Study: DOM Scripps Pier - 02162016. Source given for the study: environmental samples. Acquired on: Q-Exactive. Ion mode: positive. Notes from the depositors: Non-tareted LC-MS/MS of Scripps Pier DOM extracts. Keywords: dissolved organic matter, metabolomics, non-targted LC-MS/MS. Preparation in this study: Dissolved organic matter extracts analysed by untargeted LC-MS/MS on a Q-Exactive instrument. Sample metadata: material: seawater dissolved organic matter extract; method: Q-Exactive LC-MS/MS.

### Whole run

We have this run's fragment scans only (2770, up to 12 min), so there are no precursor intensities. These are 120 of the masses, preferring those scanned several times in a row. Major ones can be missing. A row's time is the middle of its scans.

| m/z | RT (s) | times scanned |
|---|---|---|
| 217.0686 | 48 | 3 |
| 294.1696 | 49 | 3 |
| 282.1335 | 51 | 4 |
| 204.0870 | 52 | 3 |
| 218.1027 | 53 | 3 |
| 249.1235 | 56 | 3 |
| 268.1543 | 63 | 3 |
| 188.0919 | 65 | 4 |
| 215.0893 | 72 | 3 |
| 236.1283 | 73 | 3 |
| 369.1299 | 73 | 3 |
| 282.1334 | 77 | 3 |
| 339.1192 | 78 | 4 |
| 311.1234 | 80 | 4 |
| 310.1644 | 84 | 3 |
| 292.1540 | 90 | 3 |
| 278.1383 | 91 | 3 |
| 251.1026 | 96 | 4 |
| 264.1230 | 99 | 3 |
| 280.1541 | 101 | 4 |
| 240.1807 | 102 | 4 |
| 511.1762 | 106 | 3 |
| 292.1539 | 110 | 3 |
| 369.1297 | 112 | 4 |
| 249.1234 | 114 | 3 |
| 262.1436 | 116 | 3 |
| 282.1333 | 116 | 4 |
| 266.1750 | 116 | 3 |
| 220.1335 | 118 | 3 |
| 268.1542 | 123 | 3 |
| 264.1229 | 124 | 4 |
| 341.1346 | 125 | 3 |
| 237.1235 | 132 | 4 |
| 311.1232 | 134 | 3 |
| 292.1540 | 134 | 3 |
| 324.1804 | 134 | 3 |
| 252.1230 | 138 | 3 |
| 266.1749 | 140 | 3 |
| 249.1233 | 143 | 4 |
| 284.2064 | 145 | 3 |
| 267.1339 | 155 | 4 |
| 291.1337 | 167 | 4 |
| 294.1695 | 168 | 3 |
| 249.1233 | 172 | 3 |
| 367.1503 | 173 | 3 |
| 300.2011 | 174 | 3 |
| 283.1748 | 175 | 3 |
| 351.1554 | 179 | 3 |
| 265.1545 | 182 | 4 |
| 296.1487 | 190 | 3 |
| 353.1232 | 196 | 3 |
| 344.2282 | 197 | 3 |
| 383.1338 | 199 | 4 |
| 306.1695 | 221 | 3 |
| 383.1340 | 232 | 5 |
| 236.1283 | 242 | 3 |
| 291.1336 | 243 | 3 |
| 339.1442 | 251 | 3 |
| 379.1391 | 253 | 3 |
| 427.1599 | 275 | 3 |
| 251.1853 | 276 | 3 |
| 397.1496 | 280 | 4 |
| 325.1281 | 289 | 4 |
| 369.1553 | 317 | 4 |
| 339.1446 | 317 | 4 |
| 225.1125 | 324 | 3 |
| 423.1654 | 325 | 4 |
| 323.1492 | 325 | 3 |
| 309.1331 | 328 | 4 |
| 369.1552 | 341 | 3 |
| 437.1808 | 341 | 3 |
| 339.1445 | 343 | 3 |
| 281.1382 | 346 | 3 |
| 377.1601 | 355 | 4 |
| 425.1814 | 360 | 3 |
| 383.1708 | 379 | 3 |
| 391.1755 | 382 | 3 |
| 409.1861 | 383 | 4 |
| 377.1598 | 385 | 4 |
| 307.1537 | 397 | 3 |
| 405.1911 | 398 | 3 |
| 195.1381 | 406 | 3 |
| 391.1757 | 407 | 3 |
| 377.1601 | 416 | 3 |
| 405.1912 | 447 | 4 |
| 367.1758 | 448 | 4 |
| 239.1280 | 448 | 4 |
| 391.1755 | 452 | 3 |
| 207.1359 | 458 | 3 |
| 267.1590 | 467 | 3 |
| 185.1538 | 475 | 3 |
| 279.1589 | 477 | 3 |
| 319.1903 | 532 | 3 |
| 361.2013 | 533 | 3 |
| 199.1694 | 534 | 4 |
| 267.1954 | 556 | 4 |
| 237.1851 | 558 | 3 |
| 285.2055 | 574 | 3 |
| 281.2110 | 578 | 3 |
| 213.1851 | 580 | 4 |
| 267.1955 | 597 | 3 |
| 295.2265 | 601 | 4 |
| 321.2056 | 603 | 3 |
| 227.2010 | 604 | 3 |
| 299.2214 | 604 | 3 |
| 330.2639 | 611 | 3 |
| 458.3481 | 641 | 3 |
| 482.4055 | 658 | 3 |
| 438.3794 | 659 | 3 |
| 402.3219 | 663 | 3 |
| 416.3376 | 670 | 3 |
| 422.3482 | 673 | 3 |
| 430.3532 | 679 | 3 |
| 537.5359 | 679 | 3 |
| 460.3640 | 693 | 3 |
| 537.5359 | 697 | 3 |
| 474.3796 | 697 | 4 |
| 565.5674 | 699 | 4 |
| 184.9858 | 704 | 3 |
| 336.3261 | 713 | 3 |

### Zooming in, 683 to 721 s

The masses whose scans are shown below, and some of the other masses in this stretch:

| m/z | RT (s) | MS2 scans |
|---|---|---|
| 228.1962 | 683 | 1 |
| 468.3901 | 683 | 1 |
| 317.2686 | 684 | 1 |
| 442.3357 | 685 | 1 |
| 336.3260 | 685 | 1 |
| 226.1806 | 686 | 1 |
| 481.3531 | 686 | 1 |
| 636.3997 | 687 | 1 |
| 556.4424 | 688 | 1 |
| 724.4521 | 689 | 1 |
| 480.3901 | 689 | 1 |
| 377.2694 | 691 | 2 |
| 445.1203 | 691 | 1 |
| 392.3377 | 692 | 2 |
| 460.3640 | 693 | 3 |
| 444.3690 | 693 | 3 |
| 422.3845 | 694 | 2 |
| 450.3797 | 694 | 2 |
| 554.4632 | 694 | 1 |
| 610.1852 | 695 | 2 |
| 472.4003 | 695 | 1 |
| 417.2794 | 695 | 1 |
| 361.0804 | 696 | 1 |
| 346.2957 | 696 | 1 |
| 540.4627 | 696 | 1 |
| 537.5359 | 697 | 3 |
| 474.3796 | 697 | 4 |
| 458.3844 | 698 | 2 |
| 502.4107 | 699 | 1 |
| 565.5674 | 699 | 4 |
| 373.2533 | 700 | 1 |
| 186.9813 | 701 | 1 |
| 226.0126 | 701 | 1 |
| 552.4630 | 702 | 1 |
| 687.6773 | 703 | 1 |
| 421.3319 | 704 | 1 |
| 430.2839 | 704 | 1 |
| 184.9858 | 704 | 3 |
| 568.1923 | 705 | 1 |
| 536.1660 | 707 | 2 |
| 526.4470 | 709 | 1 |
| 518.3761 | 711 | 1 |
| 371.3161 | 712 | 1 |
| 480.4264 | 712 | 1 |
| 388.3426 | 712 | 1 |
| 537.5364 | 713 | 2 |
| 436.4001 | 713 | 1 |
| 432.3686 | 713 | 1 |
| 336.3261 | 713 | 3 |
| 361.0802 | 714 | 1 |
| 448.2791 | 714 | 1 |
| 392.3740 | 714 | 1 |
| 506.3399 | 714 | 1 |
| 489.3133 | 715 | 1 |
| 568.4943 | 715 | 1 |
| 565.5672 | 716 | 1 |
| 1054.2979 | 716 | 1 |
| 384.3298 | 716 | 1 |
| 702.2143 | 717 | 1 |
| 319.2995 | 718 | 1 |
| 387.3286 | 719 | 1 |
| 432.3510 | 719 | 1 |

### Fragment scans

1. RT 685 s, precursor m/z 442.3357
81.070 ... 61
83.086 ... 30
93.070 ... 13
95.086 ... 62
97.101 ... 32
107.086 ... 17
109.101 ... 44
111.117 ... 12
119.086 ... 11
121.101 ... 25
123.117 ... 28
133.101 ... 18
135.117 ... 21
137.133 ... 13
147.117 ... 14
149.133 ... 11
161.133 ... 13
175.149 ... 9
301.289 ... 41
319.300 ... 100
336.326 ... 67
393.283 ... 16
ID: Candidate ion formulas, none certain: C25H48NO3S+, score 0.88. Top candidate: [M+H]+ of C25H47NO3S. Assuming C25H48NO3S+: assigned ions: 393.283 C24H41O2S+, 336.326 C22H42NO+, 319.300 C22H39O+, 301.289 C22H37+, 175.149 C13H19+, 161.133 C12H17+, 149.133 C11H17+, 147.117 C11H15+, 137.133 C10H17+, 135.117 C10H15+, 133.101 C10H13+, 123.117 C9H15+, 121.101 C9H13+, 119.086 C9H11+, 111.117 C8H15+, 109.101 C8H13+, 107.086 C8H11+, 97.101 C7H13+, 95.086 C7H11+, 93.070 C7H9+, 83.086 C6H11+, 81.070 C6H9+.

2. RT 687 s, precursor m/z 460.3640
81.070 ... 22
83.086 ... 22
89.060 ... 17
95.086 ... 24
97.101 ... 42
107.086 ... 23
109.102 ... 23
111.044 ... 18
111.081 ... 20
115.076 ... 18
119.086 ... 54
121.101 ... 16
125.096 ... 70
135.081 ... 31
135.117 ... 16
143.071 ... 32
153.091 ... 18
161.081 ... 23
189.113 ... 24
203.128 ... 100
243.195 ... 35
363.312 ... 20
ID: C25H50NO6+; most likely C25H46O6 as [M+NH4]+. No structure assigned.
Fragment ions: 363.312 C20H43O5+ | 243.195 C14H27O3+ | 203.128 C10H19O4+ | 189.113 C9H17O4+ | 161.081 C7H13O4+ | 153.091 C9H13O2+ | 143.071 C7H11O3+ | 135.117 C10H15+ | 135.081 C9H11O+ | 125.096 C8H13O+ | 121.101 C9H13+ | 119.086 C9H11+ | 115.076 C6H11O2+ | 111.081 C7H11O+ | 111.044 C6H7O2+ | 109.102 C8H13+ | 107.086 C8H11+ | 97.101 C7H13+ | 95.086 C7H11+ | 83.086 C6H11+ | 81.070 C6H9+

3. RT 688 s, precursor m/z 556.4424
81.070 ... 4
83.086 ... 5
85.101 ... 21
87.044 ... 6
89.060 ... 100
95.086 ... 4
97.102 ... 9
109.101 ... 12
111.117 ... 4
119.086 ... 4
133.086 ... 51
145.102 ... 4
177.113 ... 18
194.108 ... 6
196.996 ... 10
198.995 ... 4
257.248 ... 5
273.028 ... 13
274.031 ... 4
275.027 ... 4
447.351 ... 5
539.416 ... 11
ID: [M+NH4]+ of C28H58O9; a weak lead is Octaethylene glycol monododecyl ether, CCCCCCCCCCCCOCCOCCOCCOCCOCCOCCOCCOCCO or something close to it.
Fragment ions: 539.416 C28H59O9+ | 257.248 C16H33O2+ | 177.113 C8H17O4+ | 145.102 C11H13+ | 133.086 C6H13O3+ | 119.086 C9H11+ | 111.117 C8H15+ | 109.101 C8H13+ | 97.102 C7H13+ | 95.086 C7H11+ | 89.060 C4H9O2+ | 87.044 C4H7O2+ | 85.101 C6H13+ | 83.086 C6H11+ | 81.070 C6H9+

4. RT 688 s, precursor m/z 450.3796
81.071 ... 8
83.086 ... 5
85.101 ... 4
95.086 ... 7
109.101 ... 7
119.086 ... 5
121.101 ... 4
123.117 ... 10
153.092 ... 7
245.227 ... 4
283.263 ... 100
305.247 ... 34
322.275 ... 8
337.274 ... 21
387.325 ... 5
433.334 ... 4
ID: The ion is C24H52NO6+. Much of the strong signal is not assigned to this ion.

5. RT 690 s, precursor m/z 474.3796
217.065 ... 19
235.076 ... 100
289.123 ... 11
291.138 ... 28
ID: Best ion formula, uncertain: C26H52NO6+. This scan alone may not settle the call.

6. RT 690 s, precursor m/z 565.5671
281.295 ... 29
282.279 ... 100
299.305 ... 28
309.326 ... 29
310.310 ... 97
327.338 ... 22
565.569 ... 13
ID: [M+H]+ of C36H72N2O2; probably N-[2-(hexadecanoylamino)ethyl]octadecanamide, CCCCCCCCCCCCCCCCCC(=O)NCCNC(=O)CCCCCCCCCCCCCCC or a near isomer.
Fragment ions: 565.569 C36H73N2O2+ precursor | 327.338 C20H43N2O+ | 310.310 C20H40NO+ | 309.326 C20H41N2+ | 299.305 C18H39N2O+ | 282.279 C18H36NO+ | 281.295 C18H37N2+

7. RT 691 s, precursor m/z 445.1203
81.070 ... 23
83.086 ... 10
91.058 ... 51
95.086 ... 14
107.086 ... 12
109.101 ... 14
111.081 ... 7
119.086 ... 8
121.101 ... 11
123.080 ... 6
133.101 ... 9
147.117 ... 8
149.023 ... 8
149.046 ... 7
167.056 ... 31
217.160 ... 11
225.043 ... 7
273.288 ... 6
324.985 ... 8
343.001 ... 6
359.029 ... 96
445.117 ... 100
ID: Low-mass fragments fit 147.117 C11H15+, 133.101 C10H13+, 123.080 C8H11O+, 121.101 C9H13+, 119.086 C9H11+, 111.081 C7H11O+, 109.101 C8H13+, 107.086 C8H11+, 95.086 C7H11+, 83.086 C6H11+, 81.070 C6H9+.

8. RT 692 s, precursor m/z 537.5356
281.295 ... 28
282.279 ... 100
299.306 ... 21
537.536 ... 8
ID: [M+H]+ of C34H68N2O2; probably N-[2-(hexadecanoylamino)ethyl]hexadecanamide, CCCCCCCCCCCCCCCC(=O)NCCNC(=O)CCCCCCCCCCCCCCC or a near isomer.
Fragment ions: 537.536 C34H69N2O2+ precursor | 299.306 C18H39N2O+ | 282.279 C18H36NO+ | 281.295 C18H37N2+

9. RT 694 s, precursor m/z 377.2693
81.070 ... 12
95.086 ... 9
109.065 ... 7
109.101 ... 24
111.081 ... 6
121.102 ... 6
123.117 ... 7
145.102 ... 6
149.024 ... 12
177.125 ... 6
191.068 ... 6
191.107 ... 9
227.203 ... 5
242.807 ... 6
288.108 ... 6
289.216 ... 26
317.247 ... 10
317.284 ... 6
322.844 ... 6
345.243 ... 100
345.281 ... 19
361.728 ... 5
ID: C23H37O4+; most likely C23H36O4 as [M+H]+. No structure assigned.
Fragment ions: 345.243 C22H33O3+ | 317.247 C21H33O2+ | 289.216 C19H29O2+ | 191.107 C12H15O2+ | 149.024 C8H5O3+ | 145.102 C11H13+ | 123.117 C9H15+ | 121.102 C9H13+ | 111.081 C7H11O+ | 109.101 C8H13+ | 109.065 C7H9O+ | 95.086 C7H11+ | 81.070 C6H9+

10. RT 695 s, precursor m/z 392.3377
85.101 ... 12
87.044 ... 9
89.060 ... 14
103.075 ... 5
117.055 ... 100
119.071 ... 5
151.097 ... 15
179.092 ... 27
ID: C21H46NO5+; most likely C21H42O5 as [M+NH4]+. No structure assigned.
Ranked candidates for C21H42O5 [M+NH4]+: CCCCCCCCCCCCCCOCCOCCOCC(=O)OC (in silico) (0.17) | none of these (0.83)
Fragment ions: 179.092 C7H15O5+ | 151.097 C6H15O4+ | 119.071 C5H11O3+ | 117.055 C5H9O3+ | 103.075 C5H11O2+ | 87.044 C4H7O2+ | 85.101 C6H13+

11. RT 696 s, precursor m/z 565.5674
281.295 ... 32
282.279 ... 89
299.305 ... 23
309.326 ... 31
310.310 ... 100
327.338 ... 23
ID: [M+H]+ of C36H72N2O2; probably N-[2-(hexadecanoylamino)ethyl]octadecanamide, CCCCCCCCCCCCCCCCCC(=O)NCCNC(=O)CCCCCCCCCCCCCCC or a near isomer.
Fragment ions: 327.338 C20H43N2O+ | 310.310 C20H40NO+ | 309.326 C20H41N2+ | 299.305 C18H39N2O+ | 282.279 C18H36NO+ | 281.295 C18H37N2+

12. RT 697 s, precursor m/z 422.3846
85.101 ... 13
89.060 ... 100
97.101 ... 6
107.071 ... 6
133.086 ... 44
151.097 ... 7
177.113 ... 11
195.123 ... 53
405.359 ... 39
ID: [M+NH4]+ of C23H48O5; a weak lead is 2-[2-[2-(2-pentadecoxyethoxy)ethoxy]ethoxy]ethanol, CCCCCCCCCCCCCCCOCCOCCOCCOCCO or something close to it. Likely class: Organooxygen compounds.
Fragment ions: 405.359 C23H49O5+ | 195.123 C8H19O5+ | 151.097 C6H15O4+ | 107.071 C4H11O3+ | 97.101 C7H13+ | 85.101 C6H13+

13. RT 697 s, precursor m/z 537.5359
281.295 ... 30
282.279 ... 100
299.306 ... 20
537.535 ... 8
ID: [M+H]+ of C34H68N2O2; probably N-[2-(hexadecanoylamino)ethyl]hexadecanamide, CCCCCCCCCCCCCCCC(=O)NCCNC(=O)CCCCCCCCCCCCCCC or a near isomer.
Fragment ions: 537.535 C34H69N2O2+ precursor | 299.306 C18H39N2O+ | 282.279 C18H36NO+ | 281.295 C18H37N2+

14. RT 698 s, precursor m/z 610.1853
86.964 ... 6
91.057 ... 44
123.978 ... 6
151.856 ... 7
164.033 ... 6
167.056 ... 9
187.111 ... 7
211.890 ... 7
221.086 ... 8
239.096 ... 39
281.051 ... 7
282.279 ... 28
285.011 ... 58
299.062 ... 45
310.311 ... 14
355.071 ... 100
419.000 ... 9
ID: Likely siloxane background ion.

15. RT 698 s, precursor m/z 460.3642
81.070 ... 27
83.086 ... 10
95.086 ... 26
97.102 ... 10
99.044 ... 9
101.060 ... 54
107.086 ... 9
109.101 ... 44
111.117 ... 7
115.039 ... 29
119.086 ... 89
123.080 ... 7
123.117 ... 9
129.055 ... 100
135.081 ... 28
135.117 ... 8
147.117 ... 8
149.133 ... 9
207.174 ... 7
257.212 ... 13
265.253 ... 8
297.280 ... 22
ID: C25H50NO6+; most likely C25H46O6 as [M+NH4]+. No structure assigned. This scan alone may not settle the call.
Fragment ions: 297.280 C19H37O2+ | 265.253 C18H33O+ | 257.212 C15H29O3+ | 207.174 C14H23O+ | 149.133 C11H17+ | 147.117 C11H15+ | 135.117 C10H15+ | 135.081 C9H11O+ | 129.055 C6H9O3+ | 123.117 C9H15+ | 123.080 C8H11O+ | 119.086 C9H11+ | 115.039 C5H7O3+ | 111.117 C8H15+ | 109.101 C8H13+ | 107.086 C8H11+ | 101.060 C5H9O2+ | 99.044 C5H7O2+ | 97.102 C7H13+ | 95.086 C7H11+ | 83.086 C6H11+ | 81.070 C6H9+

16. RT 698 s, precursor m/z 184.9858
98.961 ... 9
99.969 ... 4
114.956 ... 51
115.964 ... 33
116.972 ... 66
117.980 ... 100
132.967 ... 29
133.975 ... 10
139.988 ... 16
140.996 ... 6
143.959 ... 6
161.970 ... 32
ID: Likely inorganic or metal-containing ion.

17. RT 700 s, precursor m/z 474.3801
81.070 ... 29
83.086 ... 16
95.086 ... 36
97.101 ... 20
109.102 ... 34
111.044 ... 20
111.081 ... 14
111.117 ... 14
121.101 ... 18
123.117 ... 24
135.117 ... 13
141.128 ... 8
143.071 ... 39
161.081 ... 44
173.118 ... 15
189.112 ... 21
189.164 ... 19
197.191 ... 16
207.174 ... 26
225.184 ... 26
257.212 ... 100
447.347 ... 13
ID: C26H52NO6+; most likely C26H48O6 as [M+NH4]+. No structure assigned.
Fragment ions: 257.212 C15H29O3+ | 225.184 C14H25O2+ | 207.174 C14H23O+ | 197.191 C13H25O+ | 189.164 C14H21+ | 189.112 C9H17O4+ | 173.118 C9H17O3+ | 161.081 C7H13O4+ | 143.071 C7H11O3+ | 141.128 C9H17O+ | 135.117 C10H15+ | 123.117 C9H15+ | 121.101 C9H13+ | 111.117 C8H15+ | 111.081 C7H11O+ | 111.044 C6H7O2+ | 109.102 C8H13+ | 97.101 C7H13+ | 95.086 C7H11+ | 83.086 C6H11+ | 81.070 C6H9+

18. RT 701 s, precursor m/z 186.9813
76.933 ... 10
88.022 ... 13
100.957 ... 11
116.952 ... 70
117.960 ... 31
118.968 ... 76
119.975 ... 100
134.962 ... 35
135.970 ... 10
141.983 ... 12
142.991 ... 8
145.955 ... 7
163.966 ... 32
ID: Likely inorganic or metal-containing ion.

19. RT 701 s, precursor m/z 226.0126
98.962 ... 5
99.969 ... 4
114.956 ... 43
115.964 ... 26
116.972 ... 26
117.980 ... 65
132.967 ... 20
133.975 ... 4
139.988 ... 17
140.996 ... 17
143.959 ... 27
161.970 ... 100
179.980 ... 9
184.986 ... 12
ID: Likely inorganic or metal-containing ion.

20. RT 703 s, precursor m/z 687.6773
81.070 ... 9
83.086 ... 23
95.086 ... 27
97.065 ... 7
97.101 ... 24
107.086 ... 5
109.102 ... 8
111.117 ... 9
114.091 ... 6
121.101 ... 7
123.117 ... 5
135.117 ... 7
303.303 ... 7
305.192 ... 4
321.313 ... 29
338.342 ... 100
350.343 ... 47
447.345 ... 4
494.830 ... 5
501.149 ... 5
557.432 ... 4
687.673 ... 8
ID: [M+H]+ of C45H86N2O2; a weak lead is N-[[[(Z)-docos-13-enoyl]amino]methyl]docos-13-enamide, CCCCCCCCC=CCCCCCCCCCCCC(=O)NCNC(=O)CCCCCCCCCCCC=CCCCCCCCC or something close to it.
Fragment ions: 687.673 C45H87N2O2+ precursor | 350.343 C23H44NO+ | 338.342 C22H44NO+ | 135.117 C10H15+ | 123.117 C9H15+ | 121.101 C9H13+ | 114.091 C6H12NO+ | 111.117 C8H15+ | 109.102 C8H13+ | 107.086 C8H11+ | 97.101 C7H13+ | 97.065 C6H9O+ | 95.086 C7H11+ | 83.086 C6H11+ | 81.070 C6H9+

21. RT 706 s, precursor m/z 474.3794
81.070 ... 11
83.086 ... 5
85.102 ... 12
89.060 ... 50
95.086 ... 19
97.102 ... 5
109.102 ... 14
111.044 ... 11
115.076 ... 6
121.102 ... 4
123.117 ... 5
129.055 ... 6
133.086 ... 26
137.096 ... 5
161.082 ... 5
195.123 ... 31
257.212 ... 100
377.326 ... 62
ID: C26H52NO6+; most likely C26H48O6 as [M+NH4]+. No structure assigned.
Fragment ions: 377.326 C21H45O5+ | 257.212 C15H29O3+ | 195.123 C8H19O5+ | 161.082 C7H13O4+ | 137.096 C9H13O+ | 129.055 C6H9O3+ | 123.117 C9H15+ | 121.102 C9H13+ | 115.076 C6H11O2+ | 111.044 C6H7O2+ | 109.102 C8H13+ | 97.102 C7H13+ | 95.086 C7H11+ | 85.102 C6H13+ | 83.086 C6H11+ | 81.070 C6H9+

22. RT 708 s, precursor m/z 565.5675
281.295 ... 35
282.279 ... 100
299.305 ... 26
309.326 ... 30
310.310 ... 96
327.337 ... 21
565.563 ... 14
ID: [M+H]+ of C36H72N2O2; probably N-[2-(hexadecanoylamino)ethyl]octadecanamide, CCCCCCCCCCCCCCCCCC(=O)NCCNC(=O)CCCCCCCCCCCCCCC or a near isomer. Likely class: Fatty Acyls.
Fragment ions: 565.563 C36H73N2O2+ precursor | 327.337 C20H43N2O+ | 310.310 C20H40NO+ | 309.326 C20H41N2+ | 299.305 C18H39N2O+ | 282.279 C18H36NO+ | 281.295 C18H37N2+

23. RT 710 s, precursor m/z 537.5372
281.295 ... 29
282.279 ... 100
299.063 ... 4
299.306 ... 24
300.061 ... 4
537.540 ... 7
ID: [M+H]+ of C34H68N2O2; probably N-[2-(hexadecanoylamino)ethyl]hexadecanamide, CCCCCCCCCCCCCCCC(=O)NCCNC(=O)CCCCCCCCCCCCCCC or a near isomer.
Fragment ions: 537.540 C34H69N2O2+ precursor | 299.306 C18H39N2O+ | 282.279 C18H36NO+ | 281.295 C18H37N2+

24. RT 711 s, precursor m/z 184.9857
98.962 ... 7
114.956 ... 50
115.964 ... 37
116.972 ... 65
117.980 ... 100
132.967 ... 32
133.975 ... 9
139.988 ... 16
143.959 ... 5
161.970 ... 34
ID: Likely inorganic or metal-containing ion.

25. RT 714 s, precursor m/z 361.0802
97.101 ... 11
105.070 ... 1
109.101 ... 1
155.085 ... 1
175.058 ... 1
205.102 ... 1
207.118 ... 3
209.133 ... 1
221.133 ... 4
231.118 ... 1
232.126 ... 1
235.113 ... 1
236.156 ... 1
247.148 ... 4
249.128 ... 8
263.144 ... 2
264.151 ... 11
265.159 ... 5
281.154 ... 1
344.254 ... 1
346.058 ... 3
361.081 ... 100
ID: Candidate ion formulas, none certain: C19H22BrO2+, score 0.56. Assuming C19H22BrO2+: fragments: 281.154 C19H21O2+, 265.159 C19H21O+, 263.144 C19H19O+, 249.128 C18H17O+, 247.148 C19H19+, 235.113 C17H15O+, 231.118 C18H15+, 221.133 C17H17+, 209.133 C16H17+, 207.118 C16H15+, 205.102 C16H13+, 155.085 C12H11+, 109.101 C8H13+, 105.070 C8H9+, 97.101 C7H13+.

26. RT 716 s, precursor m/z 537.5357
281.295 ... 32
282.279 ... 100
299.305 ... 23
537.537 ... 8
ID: [M+H]+ of C34H68N2O2; probably N-[2-(hexadecanoylamino)ethyl]hexadecanamide, CCCCCCCCCCCCCCCC(=O)NCCNC(=O)CCCCCCCCCCCCCCC or a near isomer.
Fragment ions: 537.537 C34H69N2O2+ precursor | 299.305 C18H39N2O+ | 282.279 C18H36NO+ | 281.295 C18H37N2+

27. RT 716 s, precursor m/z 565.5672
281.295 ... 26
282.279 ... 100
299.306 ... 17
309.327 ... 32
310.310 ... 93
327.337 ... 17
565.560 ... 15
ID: [M+H]+ of C36H72N2O2; probably N-[2-(hexadecanoylamino)ethyl]octadecanamide, CCCCCCCCCCCCCCCCCC(=O)NCCNC(=O)CCCCCCCCCCCCCCC or a near isomer. Likely class: Fatty Acyls.
Fragment ions: 327.337 C20H43N2O+ | 310.310 C20H40NO+ | 309.327 C20H41N2+ | 299.306 C18H39N2O+ | 282.279 C18H36NO+ | 281.295 C18H37N2+

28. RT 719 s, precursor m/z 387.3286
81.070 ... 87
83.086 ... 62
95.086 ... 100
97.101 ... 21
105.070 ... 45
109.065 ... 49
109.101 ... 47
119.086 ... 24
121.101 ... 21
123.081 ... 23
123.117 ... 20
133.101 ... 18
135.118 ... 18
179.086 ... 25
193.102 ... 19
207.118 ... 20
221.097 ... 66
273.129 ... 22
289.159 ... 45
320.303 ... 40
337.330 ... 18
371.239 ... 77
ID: Low-mass fragments fit 135.118 C10H15+, 133.101 C10H13+, 123.117 C9H15+, 123.081 C8H11O+, 121.101 C9H13+, 119.086 C9H11+, 109.101 C8H13+, 109.065 C7H9O+, 105.070 C8H9+, 97.101 C7H13+, 95.086 C7H11+, 83.086 C6H11+, 81.070 C6H9+.

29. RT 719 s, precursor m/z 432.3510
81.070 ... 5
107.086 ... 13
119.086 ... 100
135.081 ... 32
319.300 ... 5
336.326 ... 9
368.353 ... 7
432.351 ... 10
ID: Best ion formula, uncertain: C24H50NO3S+. This scan alone may not settle the call.
Fragment ions: 432.351 C24H50NO3S+ precursor | 368.353 C23H46NO2+ | 336.326 C22H42NO+ | 319.300 C22H39O+ | 135.081 C9H11O+ | 119.086 C9H11+ | 107.086 C8H11+ | 81.070 C6H9+

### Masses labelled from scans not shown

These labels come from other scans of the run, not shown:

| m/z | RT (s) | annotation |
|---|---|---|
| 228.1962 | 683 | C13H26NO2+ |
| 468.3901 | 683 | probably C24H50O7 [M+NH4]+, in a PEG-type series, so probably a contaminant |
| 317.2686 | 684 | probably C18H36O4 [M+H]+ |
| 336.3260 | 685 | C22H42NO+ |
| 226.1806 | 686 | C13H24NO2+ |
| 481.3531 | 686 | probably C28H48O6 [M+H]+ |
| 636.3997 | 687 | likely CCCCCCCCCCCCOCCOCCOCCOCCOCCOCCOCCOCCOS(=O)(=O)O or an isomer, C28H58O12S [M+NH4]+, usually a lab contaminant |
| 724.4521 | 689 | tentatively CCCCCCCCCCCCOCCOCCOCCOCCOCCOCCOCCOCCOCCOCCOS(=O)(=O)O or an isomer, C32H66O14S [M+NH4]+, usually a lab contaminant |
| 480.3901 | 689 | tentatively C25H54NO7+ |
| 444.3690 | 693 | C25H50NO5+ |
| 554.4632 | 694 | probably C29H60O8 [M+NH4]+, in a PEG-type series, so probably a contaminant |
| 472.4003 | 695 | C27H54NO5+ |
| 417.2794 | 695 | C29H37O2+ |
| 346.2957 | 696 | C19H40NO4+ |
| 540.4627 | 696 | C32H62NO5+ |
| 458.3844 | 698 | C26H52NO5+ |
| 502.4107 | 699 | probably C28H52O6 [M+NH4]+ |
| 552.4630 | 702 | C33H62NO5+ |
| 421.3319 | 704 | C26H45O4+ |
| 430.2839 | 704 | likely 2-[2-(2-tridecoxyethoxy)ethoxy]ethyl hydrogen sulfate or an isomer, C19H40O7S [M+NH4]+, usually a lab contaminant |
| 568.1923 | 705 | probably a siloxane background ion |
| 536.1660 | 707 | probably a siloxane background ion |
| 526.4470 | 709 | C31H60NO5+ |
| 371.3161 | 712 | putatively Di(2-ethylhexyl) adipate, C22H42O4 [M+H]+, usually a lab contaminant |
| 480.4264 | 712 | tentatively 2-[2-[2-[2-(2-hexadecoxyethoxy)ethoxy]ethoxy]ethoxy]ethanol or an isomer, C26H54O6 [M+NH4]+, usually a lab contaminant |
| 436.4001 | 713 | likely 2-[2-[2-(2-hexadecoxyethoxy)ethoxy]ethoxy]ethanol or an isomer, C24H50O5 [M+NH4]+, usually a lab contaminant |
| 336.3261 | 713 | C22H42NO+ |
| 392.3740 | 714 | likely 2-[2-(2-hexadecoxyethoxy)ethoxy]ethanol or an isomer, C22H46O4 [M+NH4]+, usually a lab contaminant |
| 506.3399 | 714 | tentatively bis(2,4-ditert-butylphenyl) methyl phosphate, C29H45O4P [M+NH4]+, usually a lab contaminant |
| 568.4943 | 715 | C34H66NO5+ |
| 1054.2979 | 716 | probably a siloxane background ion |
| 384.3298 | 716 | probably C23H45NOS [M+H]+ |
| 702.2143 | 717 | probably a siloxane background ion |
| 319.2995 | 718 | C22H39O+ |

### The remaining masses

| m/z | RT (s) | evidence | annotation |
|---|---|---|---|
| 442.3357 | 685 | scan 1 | unknown |
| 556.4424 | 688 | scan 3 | tentatively Octaethylene glycol monododecyl ether or an isomer, C28H58O9 [M+NH4]+, usually a lab contaminant |
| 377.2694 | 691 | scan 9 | probably C23H36O4 [M+H]+ |
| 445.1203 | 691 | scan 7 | unknown |
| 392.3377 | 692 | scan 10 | probably C21H42O5 [M+NH4]+ |
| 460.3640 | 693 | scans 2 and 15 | probably C25H46O6 [M+NH4]+ |
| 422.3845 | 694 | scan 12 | tentatively 2-[2-[2-(2-pentadecoxyethoxy)ethoxy]ethoxy]ethanol or an isomer, C23H48O5 [M+NH4]+, usually a lab contaminant |
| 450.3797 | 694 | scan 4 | probably C24H52NO6+ (the spectrum may be mixed) |
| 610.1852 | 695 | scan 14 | probably a siloxane background ion |
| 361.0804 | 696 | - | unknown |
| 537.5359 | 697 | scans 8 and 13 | likely N-[2-(hexadecanoylamino)ethyl]hexadecanamide or an isomer, C34H68N2O2 [M+H]+, usually a lab contaminant |
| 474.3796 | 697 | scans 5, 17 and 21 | probably C26H48O6 [M+NH4]+ |
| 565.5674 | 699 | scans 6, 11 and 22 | likely N-[2-(hexadecanoylamino)ethyl]octadecanamide or an isomer, C36H72N2O2 [M+H]+, usually a lab contaminant |
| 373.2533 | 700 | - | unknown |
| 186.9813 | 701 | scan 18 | probably an inorganic or metal-containing ion |
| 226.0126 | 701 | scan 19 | probably an inorganic or metal-containing ion |
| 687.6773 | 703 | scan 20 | tentatively N-[[[(Z)-docos-13-enoyl]amino]methyl]docos-13-enamide or an isomer, C45H86N2O2 [M+H]+, usually a lab contaminant |
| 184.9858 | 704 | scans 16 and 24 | probably an inorganic or metal-containing ion |
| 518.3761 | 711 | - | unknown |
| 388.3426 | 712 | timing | probably [M+NH4]+ of the molecule that gives 371.3161 (putatively Di(2-ethylhexyl) adipate), usually a lab contaminant |
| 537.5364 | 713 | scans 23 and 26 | likely N-[2-(hexadecanoylamino)ethyl]hexadecanamide or an isomer, C34H68N2O2 [M+H]+, usually a lab contaminant |
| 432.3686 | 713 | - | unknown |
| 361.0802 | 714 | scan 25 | unknown |
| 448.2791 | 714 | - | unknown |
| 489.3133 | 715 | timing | probably [M+H]+ of the molecule that gives 506.3399 (tentatively bis(2,4-ditert-butylphenyl) methyl phosphate), usually a lab contaminant |
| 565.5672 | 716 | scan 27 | likely N-[2-(hexadecanoylamino)ethyl]octadecanamide or an isomer, C36H72N2O2 [M+H]+, usually a lab contaminant |
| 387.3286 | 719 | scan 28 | unknown |
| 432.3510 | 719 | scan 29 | tentatively C24H50NO3S+ |

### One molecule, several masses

- At 712 s, 2 masses probably come from one molecule, putatively Di(2-ethylhexyl) adipate (C22H42O4), usually a lab contaminant: 371.3161 [M+H]+ and 388.3426 [M+NH4]+.
- At 714 s, 2 masses probably come from one molecule, tentatively bis(2,4-ditert-butylphenyl) methyl phosphate (C29H45O4P), usually a lab contaminant: 506.3399 [M+NH4]+ and 489.3133 [M+H]+.